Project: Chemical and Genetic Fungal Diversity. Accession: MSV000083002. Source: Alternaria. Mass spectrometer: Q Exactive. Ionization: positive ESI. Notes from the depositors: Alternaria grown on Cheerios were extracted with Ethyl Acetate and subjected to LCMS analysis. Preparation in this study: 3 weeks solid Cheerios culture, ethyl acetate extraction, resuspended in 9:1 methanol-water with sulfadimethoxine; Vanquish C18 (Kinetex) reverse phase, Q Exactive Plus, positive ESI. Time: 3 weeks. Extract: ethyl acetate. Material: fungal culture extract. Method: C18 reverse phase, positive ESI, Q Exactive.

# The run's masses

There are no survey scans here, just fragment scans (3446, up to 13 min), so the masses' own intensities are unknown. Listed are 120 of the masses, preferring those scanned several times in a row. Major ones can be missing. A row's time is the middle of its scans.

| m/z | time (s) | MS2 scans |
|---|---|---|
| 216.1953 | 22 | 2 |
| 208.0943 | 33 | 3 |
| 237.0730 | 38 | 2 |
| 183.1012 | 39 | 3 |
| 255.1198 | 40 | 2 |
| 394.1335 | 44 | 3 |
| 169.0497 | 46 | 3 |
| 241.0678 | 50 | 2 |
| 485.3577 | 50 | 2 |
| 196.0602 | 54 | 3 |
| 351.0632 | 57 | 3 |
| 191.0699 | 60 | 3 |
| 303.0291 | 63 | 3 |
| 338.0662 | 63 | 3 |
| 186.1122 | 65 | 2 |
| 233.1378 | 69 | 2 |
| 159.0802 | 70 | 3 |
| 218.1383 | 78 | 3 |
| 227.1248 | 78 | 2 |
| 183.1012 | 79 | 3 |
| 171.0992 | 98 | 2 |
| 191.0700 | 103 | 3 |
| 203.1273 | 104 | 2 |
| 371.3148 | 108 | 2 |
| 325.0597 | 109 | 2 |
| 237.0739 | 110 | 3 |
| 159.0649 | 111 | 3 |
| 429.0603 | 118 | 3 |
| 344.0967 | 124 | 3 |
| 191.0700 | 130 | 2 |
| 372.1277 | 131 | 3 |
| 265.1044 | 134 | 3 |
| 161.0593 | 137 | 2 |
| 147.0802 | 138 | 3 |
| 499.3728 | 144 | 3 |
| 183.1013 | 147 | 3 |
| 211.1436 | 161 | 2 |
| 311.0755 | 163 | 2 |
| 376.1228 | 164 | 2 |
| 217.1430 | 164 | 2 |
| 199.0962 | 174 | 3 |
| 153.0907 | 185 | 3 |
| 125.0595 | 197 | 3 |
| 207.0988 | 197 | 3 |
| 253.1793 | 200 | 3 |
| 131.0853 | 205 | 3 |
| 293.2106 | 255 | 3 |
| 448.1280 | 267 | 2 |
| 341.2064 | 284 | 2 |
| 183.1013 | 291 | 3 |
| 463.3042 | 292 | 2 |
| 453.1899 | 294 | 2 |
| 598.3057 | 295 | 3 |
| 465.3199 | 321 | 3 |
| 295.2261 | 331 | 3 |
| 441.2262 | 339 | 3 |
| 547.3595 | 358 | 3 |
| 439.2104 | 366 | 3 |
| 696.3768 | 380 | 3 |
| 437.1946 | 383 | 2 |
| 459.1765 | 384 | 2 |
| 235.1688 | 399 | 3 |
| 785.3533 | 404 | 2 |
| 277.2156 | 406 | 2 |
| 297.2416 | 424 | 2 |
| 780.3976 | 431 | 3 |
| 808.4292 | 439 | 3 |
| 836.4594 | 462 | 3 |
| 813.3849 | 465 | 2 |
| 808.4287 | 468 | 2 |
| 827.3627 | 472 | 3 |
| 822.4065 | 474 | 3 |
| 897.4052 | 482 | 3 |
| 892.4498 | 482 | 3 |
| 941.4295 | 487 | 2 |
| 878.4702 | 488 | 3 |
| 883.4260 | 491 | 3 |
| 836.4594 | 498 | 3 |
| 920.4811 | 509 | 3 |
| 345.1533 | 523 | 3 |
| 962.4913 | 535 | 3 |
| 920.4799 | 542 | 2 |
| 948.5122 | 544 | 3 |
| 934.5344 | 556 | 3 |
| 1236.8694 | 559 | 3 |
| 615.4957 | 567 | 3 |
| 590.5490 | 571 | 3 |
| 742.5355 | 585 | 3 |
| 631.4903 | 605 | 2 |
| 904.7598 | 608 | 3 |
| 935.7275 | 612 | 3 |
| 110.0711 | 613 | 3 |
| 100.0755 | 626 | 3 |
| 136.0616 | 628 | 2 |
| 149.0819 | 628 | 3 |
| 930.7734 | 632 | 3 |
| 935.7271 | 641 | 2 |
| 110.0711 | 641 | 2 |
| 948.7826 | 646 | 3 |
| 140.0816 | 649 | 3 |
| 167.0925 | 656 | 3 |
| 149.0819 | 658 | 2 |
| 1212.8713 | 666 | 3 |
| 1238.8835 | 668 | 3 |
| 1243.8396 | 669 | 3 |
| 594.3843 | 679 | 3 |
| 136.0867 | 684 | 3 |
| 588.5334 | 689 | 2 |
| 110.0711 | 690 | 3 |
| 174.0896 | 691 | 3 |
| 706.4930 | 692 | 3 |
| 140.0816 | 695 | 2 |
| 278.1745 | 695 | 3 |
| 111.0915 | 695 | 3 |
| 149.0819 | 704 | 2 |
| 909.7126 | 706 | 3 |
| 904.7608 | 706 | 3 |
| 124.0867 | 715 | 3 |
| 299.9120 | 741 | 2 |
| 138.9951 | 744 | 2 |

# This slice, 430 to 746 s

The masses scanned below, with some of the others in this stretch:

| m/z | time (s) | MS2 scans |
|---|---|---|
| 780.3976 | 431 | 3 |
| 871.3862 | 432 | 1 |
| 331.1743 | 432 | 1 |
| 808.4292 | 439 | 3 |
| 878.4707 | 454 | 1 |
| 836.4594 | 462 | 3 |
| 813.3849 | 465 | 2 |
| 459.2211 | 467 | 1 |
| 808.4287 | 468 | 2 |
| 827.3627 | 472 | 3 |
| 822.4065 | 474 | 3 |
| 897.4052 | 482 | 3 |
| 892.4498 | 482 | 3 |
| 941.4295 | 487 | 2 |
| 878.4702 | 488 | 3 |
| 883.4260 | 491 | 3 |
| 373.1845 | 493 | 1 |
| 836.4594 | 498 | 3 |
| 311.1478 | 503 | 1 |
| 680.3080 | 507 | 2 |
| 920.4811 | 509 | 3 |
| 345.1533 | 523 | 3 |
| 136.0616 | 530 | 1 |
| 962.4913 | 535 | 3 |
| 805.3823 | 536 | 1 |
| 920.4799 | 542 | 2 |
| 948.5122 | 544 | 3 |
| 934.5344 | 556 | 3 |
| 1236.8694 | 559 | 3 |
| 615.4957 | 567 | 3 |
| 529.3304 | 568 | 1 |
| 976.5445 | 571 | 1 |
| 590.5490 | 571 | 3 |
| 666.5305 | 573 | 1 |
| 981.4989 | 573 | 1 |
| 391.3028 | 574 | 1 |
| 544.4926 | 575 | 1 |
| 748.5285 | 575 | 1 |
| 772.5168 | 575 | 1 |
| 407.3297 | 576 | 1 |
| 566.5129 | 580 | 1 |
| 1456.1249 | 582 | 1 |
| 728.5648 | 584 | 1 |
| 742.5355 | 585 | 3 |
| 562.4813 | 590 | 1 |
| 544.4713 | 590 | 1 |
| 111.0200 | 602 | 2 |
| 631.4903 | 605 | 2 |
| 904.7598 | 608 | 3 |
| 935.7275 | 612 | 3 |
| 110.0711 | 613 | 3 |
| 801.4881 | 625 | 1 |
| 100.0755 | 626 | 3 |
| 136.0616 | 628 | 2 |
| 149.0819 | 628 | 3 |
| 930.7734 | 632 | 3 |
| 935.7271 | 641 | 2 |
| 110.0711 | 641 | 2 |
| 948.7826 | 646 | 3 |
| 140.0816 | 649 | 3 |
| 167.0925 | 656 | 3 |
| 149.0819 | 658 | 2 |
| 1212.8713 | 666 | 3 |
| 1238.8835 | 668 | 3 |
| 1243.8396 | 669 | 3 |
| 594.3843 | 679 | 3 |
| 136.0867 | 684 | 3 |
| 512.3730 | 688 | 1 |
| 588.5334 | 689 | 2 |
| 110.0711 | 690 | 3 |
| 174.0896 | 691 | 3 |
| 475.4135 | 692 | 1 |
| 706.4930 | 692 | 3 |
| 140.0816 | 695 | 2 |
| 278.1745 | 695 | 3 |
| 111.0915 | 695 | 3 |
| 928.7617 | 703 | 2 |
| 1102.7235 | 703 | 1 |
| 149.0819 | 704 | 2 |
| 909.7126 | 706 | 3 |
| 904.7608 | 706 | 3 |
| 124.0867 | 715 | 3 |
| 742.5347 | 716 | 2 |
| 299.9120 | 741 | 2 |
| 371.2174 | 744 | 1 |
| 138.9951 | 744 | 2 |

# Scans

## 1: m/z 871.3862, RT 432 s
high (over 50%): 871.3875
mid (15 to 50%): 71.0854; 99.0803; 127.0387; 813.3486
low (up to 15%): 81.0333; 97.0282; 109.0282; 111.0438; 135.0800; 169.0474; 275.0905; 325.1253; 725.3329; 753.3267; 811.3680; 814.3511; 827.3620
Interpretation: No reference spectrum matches. Formula: undetermined. Small ions: 135.0800 C9H11O+, 127.0387 C6H7O3+, 111.0438 C6H7O2+, 109.0282 C6H5O2+, 99.0803 C6H11O+, 97.0282 C5H5O2+, 81.0333 C5H5O+, 71.0854 C5H11+.

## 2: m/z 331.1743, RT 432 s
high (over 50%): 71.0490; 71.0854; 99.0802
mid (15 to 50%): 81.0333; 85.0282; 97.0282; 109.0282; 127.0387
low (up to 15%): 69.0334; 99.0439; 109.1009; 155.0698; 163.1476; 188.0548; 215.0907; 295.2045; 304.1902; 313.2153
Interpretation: Ion formula C16H27O7+; adduct and structure open.
Peak formulas, by exact mass: 215.0907 C10H15O5+ | 163.1476 C12H19+ | 155.0698 C8H11O3+ | 127.0387 C6H7O3+ | 109.1009 C8H13+ | 109.0282 C6H5O2+ | 99.0802 C6H11O+ | 99.0439 C5H7O2+ | 97.0282 C5H5O2+ | 85.0282 C4H5O2+ | 81.0333 C5H5O+ | 71.0854 C5H11+ | 71.0490 C4H7O+ | 69.0334 C4H5O+

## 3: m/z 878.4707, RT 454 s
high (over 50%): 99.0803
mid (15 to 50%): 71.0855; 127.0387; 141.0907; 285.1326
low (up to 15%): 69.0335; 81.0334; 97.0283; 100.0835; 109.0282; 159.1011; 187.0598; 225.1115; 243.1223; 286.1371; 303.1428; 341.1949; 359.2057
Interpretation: Ion C42H72NO18+, likely [M+NH4]+ of C42H68O18; structure open. Class: Saccharolipids.
Peak formulas, by exact mass: 341.1949 C18H29O6+ | 285.1326 C14H21O6+ | 243.1223 C12H19O5+ | 225.1115 C12H17O4+ | 141.0907 C8H13O2+ | 127.0387 C6H7O3+ | 109.0282 C6H5O2+ | 99.0803 C6H11O+ | 97.0283 C5H5O2+ | 81.0334 C5H5O+ | 71.0855 C5H11+

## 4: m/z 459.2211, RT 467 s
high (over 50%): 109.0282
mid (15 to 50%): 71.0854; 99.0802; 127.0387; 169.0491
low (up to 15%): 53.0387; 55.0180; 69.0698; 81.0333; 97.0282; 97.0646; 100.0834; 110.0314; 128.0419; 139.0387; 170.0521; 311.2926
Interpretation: Ion formula C22H35O10+; adduct and structure open.
Peak formulas, by exact mass: 169.0491 C8H9O4+ | 139.0387 C7H7O3+ | 127.0387 C6H7O3+ | 109.0282 C6H5O2+ | 99.0802 C6H11O+ | 97.0646 C6H9O+ | 97.0282 C5H5O2+ | 81.0333 C5H5O+ | 71.0854 C5H11+

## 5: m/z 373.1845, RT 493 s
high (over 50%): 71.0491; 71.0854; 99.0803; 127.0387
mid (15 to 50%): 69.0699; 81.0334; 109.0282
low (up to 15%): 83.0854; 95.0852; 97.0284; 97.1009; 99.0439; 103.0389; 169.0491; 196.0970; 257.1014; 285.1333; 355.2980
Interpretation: Best ion formula, uncertain: C18H29O8+.
Peak formulas, by exact mass: 285.1333 C14H21O6+ loss of C4H8O2 | 257.1014 C12H17O6+ | 169.0491 C8H9O4+ | 127.0387 C6H7O3+ | 109.0282 C6H5O2+ | 103.0389 C4H7O3+ | 99.0803 C6H11O+ | 99.0439 C5H7O2+ | 97.1009 C7H13+ | 97.0284 C5H5O2+ | 95.0852 C7H11+ | 83.0854 C6H11+ | 81.0334 C5H5O+ | 71.0854 C5H11+ | 71.0491 C4H7O+ | 69.0699 C5H9+

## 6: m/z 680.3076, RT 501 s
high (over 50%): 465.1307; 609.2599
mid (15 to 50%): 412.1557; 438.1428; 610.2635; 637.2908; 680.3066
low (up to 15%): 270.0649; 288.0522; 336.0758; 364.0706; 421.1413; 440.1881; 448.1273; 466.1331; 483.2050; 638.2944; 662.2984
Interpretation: Best formula C35H41F3N7O2P as [M+H]+; not identified further.
Peak formulas, by exact mass: 680.3066 C35H42F3N7O2P+ (precursor) | 609.2599 C33H37F3N4O2P+ loss of C2H5N3 | 448.1273 C26H21F2NO2P+

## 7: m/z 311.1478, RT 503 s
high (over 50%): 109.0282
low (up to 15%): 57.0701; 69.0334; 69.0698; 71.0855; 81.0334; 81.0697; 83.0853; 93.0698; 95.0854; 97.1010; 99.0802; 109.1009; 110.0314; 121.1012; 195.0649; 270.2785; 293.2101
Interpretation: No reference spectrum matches. Ranked ion formulas (unconfirmed): C16H23O6+ 0.72. If right, neutral C16H22O6, [M+H]+. Assuming C16H23O6+: peaks explained: 109.0282 C6H5O2+, 81.0334 C5H5O+, 71.0855 C5H11+, 69.0334 C4H5O+, 57.0701 C4H9+.

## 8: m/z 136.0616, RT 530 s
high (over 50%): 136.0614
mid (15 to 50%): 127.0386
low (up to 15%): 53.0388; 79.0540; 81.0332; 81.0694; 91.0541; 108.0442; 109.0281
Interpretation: Best ion formula, uncertain: C5H6N5+.

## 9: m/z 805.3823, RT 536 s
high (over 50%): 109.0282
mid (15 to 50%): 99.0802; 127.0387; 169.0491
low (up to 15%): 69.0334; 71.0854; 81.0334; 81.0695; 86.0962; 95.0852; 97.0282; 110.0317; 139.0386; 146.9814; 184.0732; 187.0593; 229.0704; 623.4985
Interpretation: Ion formula C38H61O18+; adduct and structure open.
Peak formulas, by exact mass: 169.0491 C8H9O4+ | 139.0386 C7H7O3+ | 127.0387 C6H7O3+ | 109.0282 C6H5O2+ | 99.0802 C6H11O+ | 97.0282 C5H5O2+ | 81.0334 C5H5O+ | 71.0854 C5H11+

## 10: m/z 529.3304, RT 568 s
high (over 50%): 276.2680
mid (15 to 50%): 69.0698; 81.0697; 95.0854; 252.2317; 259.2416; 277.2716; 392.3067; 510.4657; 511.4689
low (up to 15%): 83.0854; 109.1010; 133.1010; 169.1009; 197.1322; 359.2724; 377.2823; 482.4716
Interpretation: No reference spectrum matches. Formula: undetermined. Small ions: 169.1009 C13H13+, 133.1010 C10H13+, 109.1010 C8H13+, 95.0854 C7H11+, 83.0854 C6H11+, 81.0697 C6H9+, 69.0698 C5H9+.

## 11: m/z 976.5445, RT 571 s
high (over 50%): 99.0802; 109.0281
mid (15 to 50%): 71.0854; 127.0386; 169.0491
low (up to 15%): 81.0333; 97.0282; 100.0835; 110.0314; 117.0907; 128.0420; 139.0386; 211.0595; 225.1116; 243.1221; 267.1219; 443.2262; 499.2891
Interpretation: Ion C48H82NO19+, likely [M+NH4]+ of C48H78O19; structure open.
Peak formulas, by exact mass: 225.1116 C12H17O4+ | 169.0491 C8H9O4+ | 139.0386 C7H7O3+ | 127.0386 C6H7O3+ | 109.0281 C6H5O2+ | 99.0802 C6H11O+ | 97.0282 C5H5O2+ | 81.0333 C5H5O+ | 71.0854 C5H11+

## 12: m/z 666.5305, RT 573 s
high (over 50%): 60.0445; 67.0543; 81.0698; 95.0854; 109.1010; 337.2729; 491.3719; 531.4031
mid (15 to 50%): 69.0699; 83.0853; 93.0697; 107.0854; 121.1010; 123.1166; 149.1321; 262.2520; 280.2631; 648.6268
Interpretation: Best ion formula, uncertain: C39H72NO7+. Another ion of the same compound would help confirm this.
Peak formulas, by exact mass: 491.3719 C30H51O5+ | 337.2729 C21H37O3+ | 280.2631 C18H34NO+ | 262.2520 C18H32N+ | 149.1321 C11H17+ | 123.1166 C9H15+ | 121.1010 C9H13+ | 109.1010 C8H13+ | 107.0854 C8H11+ | 95.0854 C7H11+ | 93.0697 C7H9+ | 83.0853 C6H11+ | 81.0698 C6H9+ | 69.0699 C5H9+ | 67.0543 C5H7+

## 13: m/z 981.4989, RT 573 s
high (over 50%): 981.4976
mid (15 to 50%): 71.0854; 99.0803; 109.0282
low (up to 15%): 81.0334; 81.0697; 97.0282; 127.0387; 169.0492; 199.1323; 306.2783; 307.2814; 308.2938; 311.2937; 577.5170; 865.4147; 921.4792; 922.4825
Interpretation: Comes out with scan 11, and together they fit one molecule, C48H78O19, as [M+NH4]+ there and [M+Na]+ here. So this ion is probably C48H78NaO19+.
Peak formulas, by exact mass: 981.4976 C48H78NaO19+ (precursor) | 921.4792 C46H74NaO17+ loss of C2H4O2 | 865.4147 C42H66NaO17+ | 311.2937 C20H39O2+ | 199.1323 C11H19O3+ | 169.0492 C8H9O4+ | 127.0387 C6H7O3+ | 109.0282 C6H5O2+ | 99.0803 C6H11O+ | 97.0282 C5H5O2+ | 81.0697 C6H9+ | 81.0334 C5H5O+ | 71.0854 C5H11+

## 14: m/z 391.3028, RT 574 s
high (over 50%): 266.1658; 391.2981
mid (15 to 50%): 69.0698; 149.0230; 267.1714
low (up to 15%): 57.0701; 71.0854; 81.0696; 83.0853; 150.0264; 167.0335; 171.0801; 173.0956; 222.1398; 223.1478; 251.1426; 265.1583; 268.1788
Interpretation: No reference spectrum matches. Formula: undetermined. Small ions: 83.0853 C6H11+, 71.0854 C5H11+, 69.0698 C5H9+, 57.0701 C4H9+.

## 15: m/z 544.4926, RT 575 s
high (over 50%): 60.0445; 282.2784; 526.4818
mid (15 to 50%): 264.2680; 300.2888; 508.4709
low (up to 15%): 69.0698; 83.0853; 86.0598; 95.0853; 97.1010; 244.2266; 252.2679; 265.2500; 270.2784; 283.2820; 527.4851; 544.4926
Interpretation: A weak lead: Cer 32:0;O4, C32H65NO5, [M+H]+.
Peak formulas, by exact mass: 544.4926 C32H66NO5+ (precursor) | 526.4818 C32H64NO4+ loss of H2O | 508.4709 C32H62NO3+ loss of 2 H2O | 300.2888 C18H38NO2+ | 282.2784 C18H36NO+ | 270.2784 C17H36NO+ | 264.2680 C18H34N+ | 252.2679 C17H34N+ | 244.2266 C14H30NO2+ | 97.1010 C7H13+ | 95.0853 C7H11+ | 86.0598 C4H8NO+ | 83.0853 C6H11+ | 69.0698 C5H9+ | 60.0445 C2H6NO+

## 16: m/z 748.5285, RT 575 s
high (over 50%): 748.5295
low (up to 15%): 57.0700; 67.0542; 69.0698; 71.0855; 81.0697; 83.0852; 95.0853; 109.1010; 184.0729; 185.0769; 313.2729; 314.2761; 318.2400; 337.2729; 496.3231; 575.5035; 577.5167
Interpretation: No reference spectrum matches. Formula: undetermined. Small ions: 109.1010 C8H13+, 95.0853 C7H11+, 83.0852 C6H11+, 81.0697 C6H9+, 71.0855 C5H11+, 69.0698 C5H9+, 67.0542 C5H7+, 57.0700 C4H9+.

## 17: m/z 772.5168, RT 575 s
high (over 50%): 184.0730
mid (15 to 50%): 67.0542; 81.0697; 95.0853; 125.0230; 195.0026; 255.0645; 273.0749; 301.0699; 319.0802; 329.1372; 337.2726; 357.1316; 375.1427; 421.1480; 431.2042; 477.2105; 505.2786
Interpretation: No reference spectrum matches. Formula: undetermined. Small ions: 125.0230 C6H5O3+, 95.0853 C7H11+, 81.0697 C6H9+, 67.0542 C5H7+.

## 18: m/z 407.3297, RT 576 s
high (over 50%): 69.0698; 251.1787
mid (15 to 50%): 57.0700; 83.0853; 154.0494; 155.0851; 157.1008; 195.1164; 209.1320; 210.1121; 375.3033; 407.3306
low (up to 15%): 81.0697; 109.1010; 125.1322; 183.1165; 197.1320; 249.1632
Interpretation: Best ion formula, uncertain: C29H43O+.
Peak formulas, by exact mass: 407.3306 C29H43O+ (precursor) | 375.3033 C28H39+ loss of CH4O | 251.1787 C19H23+ | 249.1632 C19H21+ | 209.1320 C16H17+ | 197.1320 C15H17+ | 195.1164 C15H15+ | 183.1165 C14H15+ | 157.1008 C12H13+ | 155.0851 C12H11+ | 125.1322 C9H17+ | 109.1010 C8H13+ | 83.0853 C6H11+ | 81.0697 C6H9+ | 69.0698 C5H9+ | 57.0700 C4H9+
Possible structures for C29H46O3 [M+H-2H2O]+ (probability): COC1C=C2C(=CCC3(C)C2CCC3C(C)C=CC(C)C(C)C)C2(C)CCC(O)CC12O 0.17 | something else 0.83

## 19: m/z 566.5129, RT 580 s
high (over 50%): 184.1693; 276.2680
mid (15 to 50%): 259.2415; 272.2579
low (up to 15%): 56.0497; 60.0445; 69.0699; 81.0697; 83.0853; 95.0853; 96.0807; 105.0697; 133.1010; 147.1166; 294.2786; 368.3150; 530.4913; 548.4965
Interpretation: Ion formula C35H68NO4+; adduct and structure open.
Peak formulas, by exact mass: 530.4913 C35H64NO2+ loss of 2 H2O | 368.3150 C22H42NO3+ | 294.2786 C19H36NO+ | 276.2680 C19H34N+ | 272.2579 C16H34NO2+ | 259.2415 C19H31+ | 184.1693 C11H22NO+ | 147.1166 C11H15+ | 133.1010 C10H13+ | 105.0697 C8H9+ | 96.0807 C6H10N+ | 95.0853 C7H11+ | 83.0853 C6H11+ | 81.0697 C6H9+ | 69.0699 C5H9+ | 60.0445 C2H6NO+ | 56.0497 C3H6N+

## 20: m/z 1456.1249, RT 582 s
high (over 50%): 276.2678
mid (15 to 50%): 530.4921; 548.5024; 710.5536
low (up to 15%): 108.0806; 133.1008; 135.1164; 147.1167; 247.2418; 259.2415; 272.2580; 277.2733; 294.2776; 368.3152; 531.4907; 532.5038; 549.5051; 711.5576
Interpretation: Ion formula C82H155N2O18+; adduct and structure open. Class: Sphingolipids. Another ion of the same compound would help confirm this.
Peak formulas, by exact mass: 368.3152 C22H42NO3+ | 294.2776 C19H36NO+ | 276.2678 C19H34N+ | 272.2580 C16H34NO2+ | 259.2415 C19H31+ | 133.1008 C10H13+ | 108.0806 C7H10N+

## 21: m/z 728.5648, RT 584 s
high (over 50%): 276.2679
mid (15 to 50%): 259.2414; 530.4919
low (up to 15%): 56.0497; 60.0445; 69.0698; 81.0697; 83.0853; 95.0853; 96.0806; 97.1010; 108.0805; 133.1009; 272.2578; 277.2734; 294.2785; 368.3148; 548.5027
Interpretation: [M+H]+ of HexCer 35:2;O3, C41H77NO9.
Peak formulas, by exact mass: 548.5027 C35H66NO3+ | 530.4919 C35H64NO2+ | 368.3148 C22H42NO3+ | 294.2785 C19H36NO+ | 276.2679 C19H34N+ | 272.2578 C16H34NO2+ | 259.2414 C19H31+ | 133.1009 C10H13+ | 108.0805 C7H10N+ | 97.1010 C7H13+ | 96.0806 C6H10N+ | 95.0853 C7H11+ | 83.0853 C6H11+ | 81.0697 C6H9+ | 69.0698 C5H9+ | 60.0445 C2H6NO+ | 56.0497 C3H6N+

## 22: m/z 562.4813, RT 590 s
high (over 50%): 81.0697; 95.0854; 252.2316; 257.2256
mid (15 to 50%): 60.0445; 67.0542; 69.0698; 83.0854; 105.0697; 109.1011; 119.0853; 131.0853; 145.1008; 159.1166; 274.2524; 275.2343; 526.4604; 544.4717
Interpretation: A weak lead: Cer 35:4;O3, C35H63NO4, [M+H]+.
Peak formulas, by exact mass: 544.4717 C35H62NO3+ loss of H2O | 526.4604 C35H60NO2+ loss of 2 H2O | 274.2524 C19H32N+ | 257.2256 C19H29+ | 252.2316 C16H30NO+ | 159.1166 C12H15+ | 145.1008 C11H13+ | 131.0853 C10H11+ | 119.0853 C9H11+ | 109.1011 C8H13+ | 105.0697 C8H9+ | 95.0854 C7H11+ | 83.0854 C6H11+ | 81.0697 C6H9+ | 69.0698 C5H9+ | 67.0542 C5H7+ | 60.0445 C2H6NO+

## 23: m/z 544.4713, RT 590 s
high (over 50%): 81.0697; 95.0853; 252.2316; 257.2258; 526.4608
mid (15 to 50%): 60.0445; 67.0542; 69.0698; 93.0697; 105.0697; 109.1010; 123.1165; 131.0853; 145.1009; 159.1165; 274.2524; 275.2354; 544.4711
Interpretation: Appears at about the same time as scan 22, and the two masses fit one molecule, C35H63NO4, as [M+H]+ there and [M+H-H2O]+ here. That would make the ion C35H62NO3+.
Peak formulas, by exact mass: 544.4711 C35H62NO3+ (precursor) | 526.4608 C35H60NO2+ loss of H2O | 275.2354 C19H31O+ | 274.2524 C19H32N+ | 257.2258 C19H29+ | 252.2316 C16H30NO+ | 159.1165 C12H15+ | 145.1009 C11H13+ | 131.0853 C10H11+ | 123.1165 C9H15+ | 109.1010 C8H13+ | 105.0697 C8H9+ | 95.0853 C7H11+ | 93.0697 C7H9+ | 81.0697 C6H9+ | 69.0698 C5H9+ | 67.0542 C5H7+ | 60.0445 C2H6NO+

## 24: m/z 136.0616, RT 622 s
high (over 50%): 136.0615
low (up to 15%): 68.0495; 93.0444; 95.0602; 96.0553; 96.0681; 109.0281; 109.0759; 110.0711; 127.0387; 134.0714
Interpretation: Best ion formula, uncertain: C5H6N5+.

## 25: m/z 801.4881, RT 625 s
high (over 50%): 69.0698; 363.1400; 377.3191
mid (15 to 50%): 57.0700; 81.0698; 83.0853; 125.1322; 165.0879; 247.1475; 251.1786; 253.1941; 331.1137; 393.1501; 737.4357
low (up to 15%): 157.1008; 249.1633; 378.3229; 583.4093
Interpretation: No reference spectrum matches. Formula: undetermined. Small ions: 157.1008 C12H13+, 125.1322 C9H17+, 83.0853 C6H11+, 81.0698 C6H9+, 69.0698 C5H9+, 57.0700 C4H9+.

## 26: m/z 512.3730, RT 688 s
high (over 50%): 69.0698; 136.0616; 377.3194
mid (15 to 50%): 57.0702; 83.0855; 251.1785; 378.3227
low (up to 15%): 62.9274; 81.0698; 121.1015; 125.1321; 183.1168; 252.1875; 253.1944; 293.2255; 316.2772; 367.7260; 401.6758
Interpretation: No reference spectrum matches. Formula: undetermined. Small ions: 136.0616 C5H6N5+, 125.1321 C9H17+, 83.0855 C6H11+, 81.0698 C6H9+, 69.0698 C5H9+, 57.0702 C4H9+. Commonly read as 136.0616 (protonated adenine), though other structures fit.

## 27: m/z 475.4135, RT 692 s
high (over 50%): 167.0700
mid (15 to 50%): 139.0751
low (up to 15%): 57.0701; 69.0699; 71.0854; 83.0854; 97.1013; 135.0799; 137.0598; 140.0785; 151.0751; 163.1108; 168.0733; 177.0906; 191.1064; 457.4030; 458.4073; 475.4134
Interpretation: Ion C31H55O3+, likely [M+H]+ of C31H54O3; structure open.
Peak formulas, by exact mass: 475.4134 C31H55O3+ (precursor) | 457.4030 C31H53O2+ loss of H2O | 191.1064 C12H15O2+ | 177.0906 C11H13O2+ | 167.0700 C9H11O3+ | 151.0751 C9H11O2+ | 139.0751 C8H11O2+
Possible structures for C31H54O3 [M+H]+ (probability): 5-methoxy-2-methyl-3-tricosylcyclohexa-2,5-diene-1,4-dione, CCCCCCCCCCCCCCCCCCCCCCCC1=C(C)C(=O)C=C(OC)C1=O 0.31 | something else 0.69

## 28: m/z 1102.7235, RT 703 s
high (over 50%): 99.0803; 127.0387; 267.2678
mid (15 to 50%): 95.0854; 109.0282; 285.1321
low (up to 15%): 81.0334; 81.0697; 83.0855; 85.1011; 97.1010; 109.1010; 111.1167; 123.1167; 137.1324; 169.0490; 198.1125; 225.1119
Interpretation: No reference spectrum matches. Formula: undetermined. Small ions: 169.0490 C8H9O4+, 127.0387 C6H7O3+, 123.1167 C9H15+, 111.1167 C8H15+, 109.1010 C8H13+, 109.0282 C6H5O2+, 99.0803 C6H11O+, 97.1010 C7H13+, 95.0854 C7H11+, 85.1011 C6H13+, 83.0855 C6H11+, 81.0697 C6H9+, 81.0334 C5H5O+.

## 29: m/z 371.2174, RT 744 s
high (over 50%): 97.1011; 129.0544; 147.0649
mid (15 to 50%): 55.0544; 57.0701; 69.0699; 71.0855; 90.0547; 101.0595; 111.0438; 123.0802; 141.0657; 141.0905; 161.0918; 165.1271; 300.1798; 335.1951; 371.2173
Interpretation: Best ion formula, uncertain: C18H31N2O6+. Another ion of the same compound would help confirm this.
Peak formulas, by exact mass: 371.2173 C18H31N2O6+ (precursor) | 335.1951 C18H27N2O4+ loss of 2 H2O | 300.1798 C15H26NO5+ loss of C3H5NO | 165.1271 C11H17O+ | 161.0918 C6H13N2O3+ | 147.0649 C6H11O4+ | 141.0905 C8H13O2+ | 141.0657 C6H9N2O2+ | 129.0544 C6H9O3+ | 123.0802 C8H11O+ | 111.0438 C6H7O2+ | 101.0595 C5H9O2+ | 97.1011 C7H13+ | 90.0547 C3H8NO2+ | 71.0855 C5H11+ | 69.0699 C5H9+ | 57.0701 C4H9+ | 55.0544 C4H7+

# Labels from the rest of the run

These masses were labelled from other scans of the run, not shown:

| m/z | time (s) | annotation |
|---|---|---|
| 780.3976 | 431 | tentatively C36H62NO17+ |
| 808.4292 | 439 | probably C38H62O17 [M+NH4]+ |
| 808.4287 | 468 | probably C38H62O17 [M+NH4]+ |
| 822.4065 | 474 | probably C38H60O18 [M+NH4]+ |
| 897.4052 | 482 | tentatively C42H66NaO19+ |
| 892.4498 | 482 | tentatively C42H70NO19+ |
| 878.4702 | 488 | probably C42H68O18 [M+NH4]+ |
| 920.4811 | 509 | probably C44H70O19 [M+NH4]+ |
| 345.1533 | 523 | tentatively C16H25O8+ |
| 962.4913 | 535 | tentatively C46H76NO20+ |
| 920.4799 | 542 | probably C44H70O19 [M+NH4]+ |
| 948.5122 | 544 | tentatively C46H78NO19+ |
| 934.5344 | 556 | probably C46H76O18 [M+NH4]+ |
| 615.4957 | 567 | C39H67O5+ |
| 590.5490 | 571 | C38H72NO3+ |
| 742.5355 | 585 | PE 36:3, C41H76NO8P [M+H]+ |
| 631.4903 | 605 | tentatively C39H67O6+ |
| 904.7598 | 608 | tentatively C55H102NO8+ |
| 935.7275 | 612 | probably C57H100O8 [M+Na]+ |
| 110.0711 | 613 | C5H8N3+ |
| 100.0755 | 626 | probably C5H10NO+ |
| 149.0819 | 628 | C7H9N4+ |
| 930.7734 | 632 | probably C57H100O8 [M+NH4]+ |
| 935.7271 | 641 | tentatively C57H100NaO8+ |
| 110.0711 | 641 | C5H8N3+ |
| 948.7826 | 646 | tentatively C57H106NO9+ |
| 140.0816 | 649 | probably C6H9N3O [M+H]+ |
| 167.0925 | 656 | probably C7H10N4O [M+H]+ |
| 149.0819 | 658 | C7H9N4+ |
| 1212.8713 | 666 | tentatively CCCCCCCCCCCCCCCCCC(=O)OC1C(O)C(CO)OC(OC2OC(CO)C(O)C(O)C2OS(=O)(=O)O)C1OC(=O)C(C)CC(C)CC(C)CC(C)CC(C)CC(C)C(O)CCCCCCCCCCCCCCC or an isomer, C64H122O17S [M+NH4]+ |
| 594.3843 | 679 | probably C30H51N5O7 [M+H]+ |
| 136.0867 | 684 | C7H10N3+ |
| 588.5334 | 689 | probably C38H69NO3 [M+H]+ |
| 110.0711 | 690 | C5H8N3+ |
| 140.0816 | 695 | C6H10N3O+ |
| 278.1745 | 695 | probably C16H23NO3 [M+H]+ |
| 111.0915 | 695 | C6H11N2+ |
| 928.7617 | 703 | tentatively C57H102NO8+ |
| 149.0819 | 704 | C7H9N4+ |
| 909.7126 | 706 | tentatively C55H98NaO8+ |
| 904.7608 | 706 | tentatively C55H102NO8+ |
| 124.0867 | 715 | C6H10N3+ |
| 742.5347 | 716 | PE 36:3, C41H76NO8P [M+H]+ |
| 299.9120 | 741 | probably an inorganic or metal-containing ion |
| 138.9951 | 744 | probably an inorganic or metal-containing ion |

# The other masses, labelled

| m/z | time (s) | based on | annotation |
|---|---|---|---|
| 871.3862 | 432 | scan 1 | not assigned |
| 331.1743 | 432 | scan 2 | C16H27O7+ |
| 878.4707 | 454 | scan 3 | probably C42H68O18 [M+NH4]+ |
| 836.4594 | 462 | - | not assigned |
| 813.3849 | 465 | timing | probably [M+Na]+ of the molecule that gives 808.4287 (C38H62O17) |
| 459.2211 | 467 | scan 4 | C22H35O10+ |
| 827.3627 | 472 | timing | probably [M+Na]+ of the molecule that gives 822.4065 (C38H60O18) |
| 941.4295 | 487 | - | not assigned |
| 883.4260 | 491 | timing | probably [M+Na]+ of the molecule that gives 878.4702 (C42H68O18) |
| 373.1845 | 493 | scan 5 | tentatively C18H29O8+ |
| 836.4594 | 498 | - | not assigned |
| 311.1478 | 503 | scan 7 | not assigned |
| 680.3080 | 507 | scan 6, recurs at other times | probably C35H41F3N7O2P [M+H]+ (perhaps background, or a peak's tail) |
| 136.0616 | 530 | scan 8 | tentatively C5H6N5+ |
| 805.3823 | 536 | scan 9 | C38H61O18+ |
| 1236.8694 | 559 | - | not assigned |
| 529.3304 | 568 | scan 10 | not assigned |
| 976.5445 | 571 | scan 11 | probably C48H78O19 [M+NH4]+ |
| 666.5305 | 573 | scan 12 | tentatively C39H72NO7+ |
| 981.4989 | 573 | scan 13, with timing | probably [M+Na]+ of the molecule that gives 976.5445 (C48H78O19) |
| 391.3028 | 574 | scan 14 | not assigned |
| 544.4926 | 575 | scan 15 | tentatively Cer 32:0;O4, C32H65NO5 [M+H]+ |
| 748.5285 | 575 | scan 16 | not assigned |
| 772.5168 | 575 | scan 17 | not assigned |
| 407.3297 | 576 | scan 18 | tentatively C29H43O+ |
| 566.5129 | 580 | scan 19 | C35H68NO4+ |
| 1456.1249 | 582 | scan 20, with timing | probably [2M+H]+ of the molecule that gives 728.5648 (HexCer 35:2;O3) |
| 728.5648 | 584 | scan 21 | HexCer 35:2;O3, C41H77NO9 [M+H]+ |
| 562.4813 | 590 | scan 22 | tentatively Cer 35:4;O3, C35H63NO4 [M+H]+ |
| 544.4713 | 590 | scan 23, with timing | probably [M+H-H2O]+ of the molecule that gives 562.4813 (tentatively Cer 35:4;O3) |
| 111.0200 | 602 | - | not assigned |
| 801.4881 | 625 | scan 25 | not assigned |
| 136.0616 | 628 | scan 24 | tentatively C5H6N5+ |
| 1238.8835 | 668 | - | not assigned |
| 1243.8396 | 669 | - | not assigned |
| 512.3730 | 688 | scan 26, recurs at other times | not assigned (perhaps background, or a peak's tail) |
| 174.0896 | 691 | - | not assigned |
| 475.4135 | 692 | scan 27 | probably C31H54O3 [M+H]+ |
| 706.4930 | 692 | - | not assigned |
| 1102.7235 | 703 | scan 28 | not assigned |
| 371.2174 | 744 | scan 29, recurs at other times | tentatively C18H31N2O6+ (perhaps background, or a peak's tail) |

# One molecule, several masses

- At 468 s, 2 masses probably come from one molecule, C38H62O17: 808.4287 [M+NH4]+ and 813.3849 [M+Na]+.
- At 474 s, 2 masses probably come from one molecule, C38H60O18: 822.4065 [M+NH4]+ and 827.3627 [M+Na]+.
- At 488 s, 2 masses probably come from one molecule, C42H68O18: 878.4702 [M+NH4]+ and 883.4260 [M+Na]+.
- At 571 s, 2 masses probably come from one molecule, C48H78O19: 976.5445 [M+NH4]+ and 981.4989 [M+Na]+.
- At 584 s, 2 masses probably come from one molecule, HexCer 35:2;O3 (C41H77NO9): 728.5648 [M+H]+ and 1456.1249 [2M+H]+.
- At 590 s, 2 masses probably come from one molecule, tentatively Cer 35:4;O3 (C35H63NO4): 562.4813 [M+H]+ and 544.4713 [M+H-H2O]+.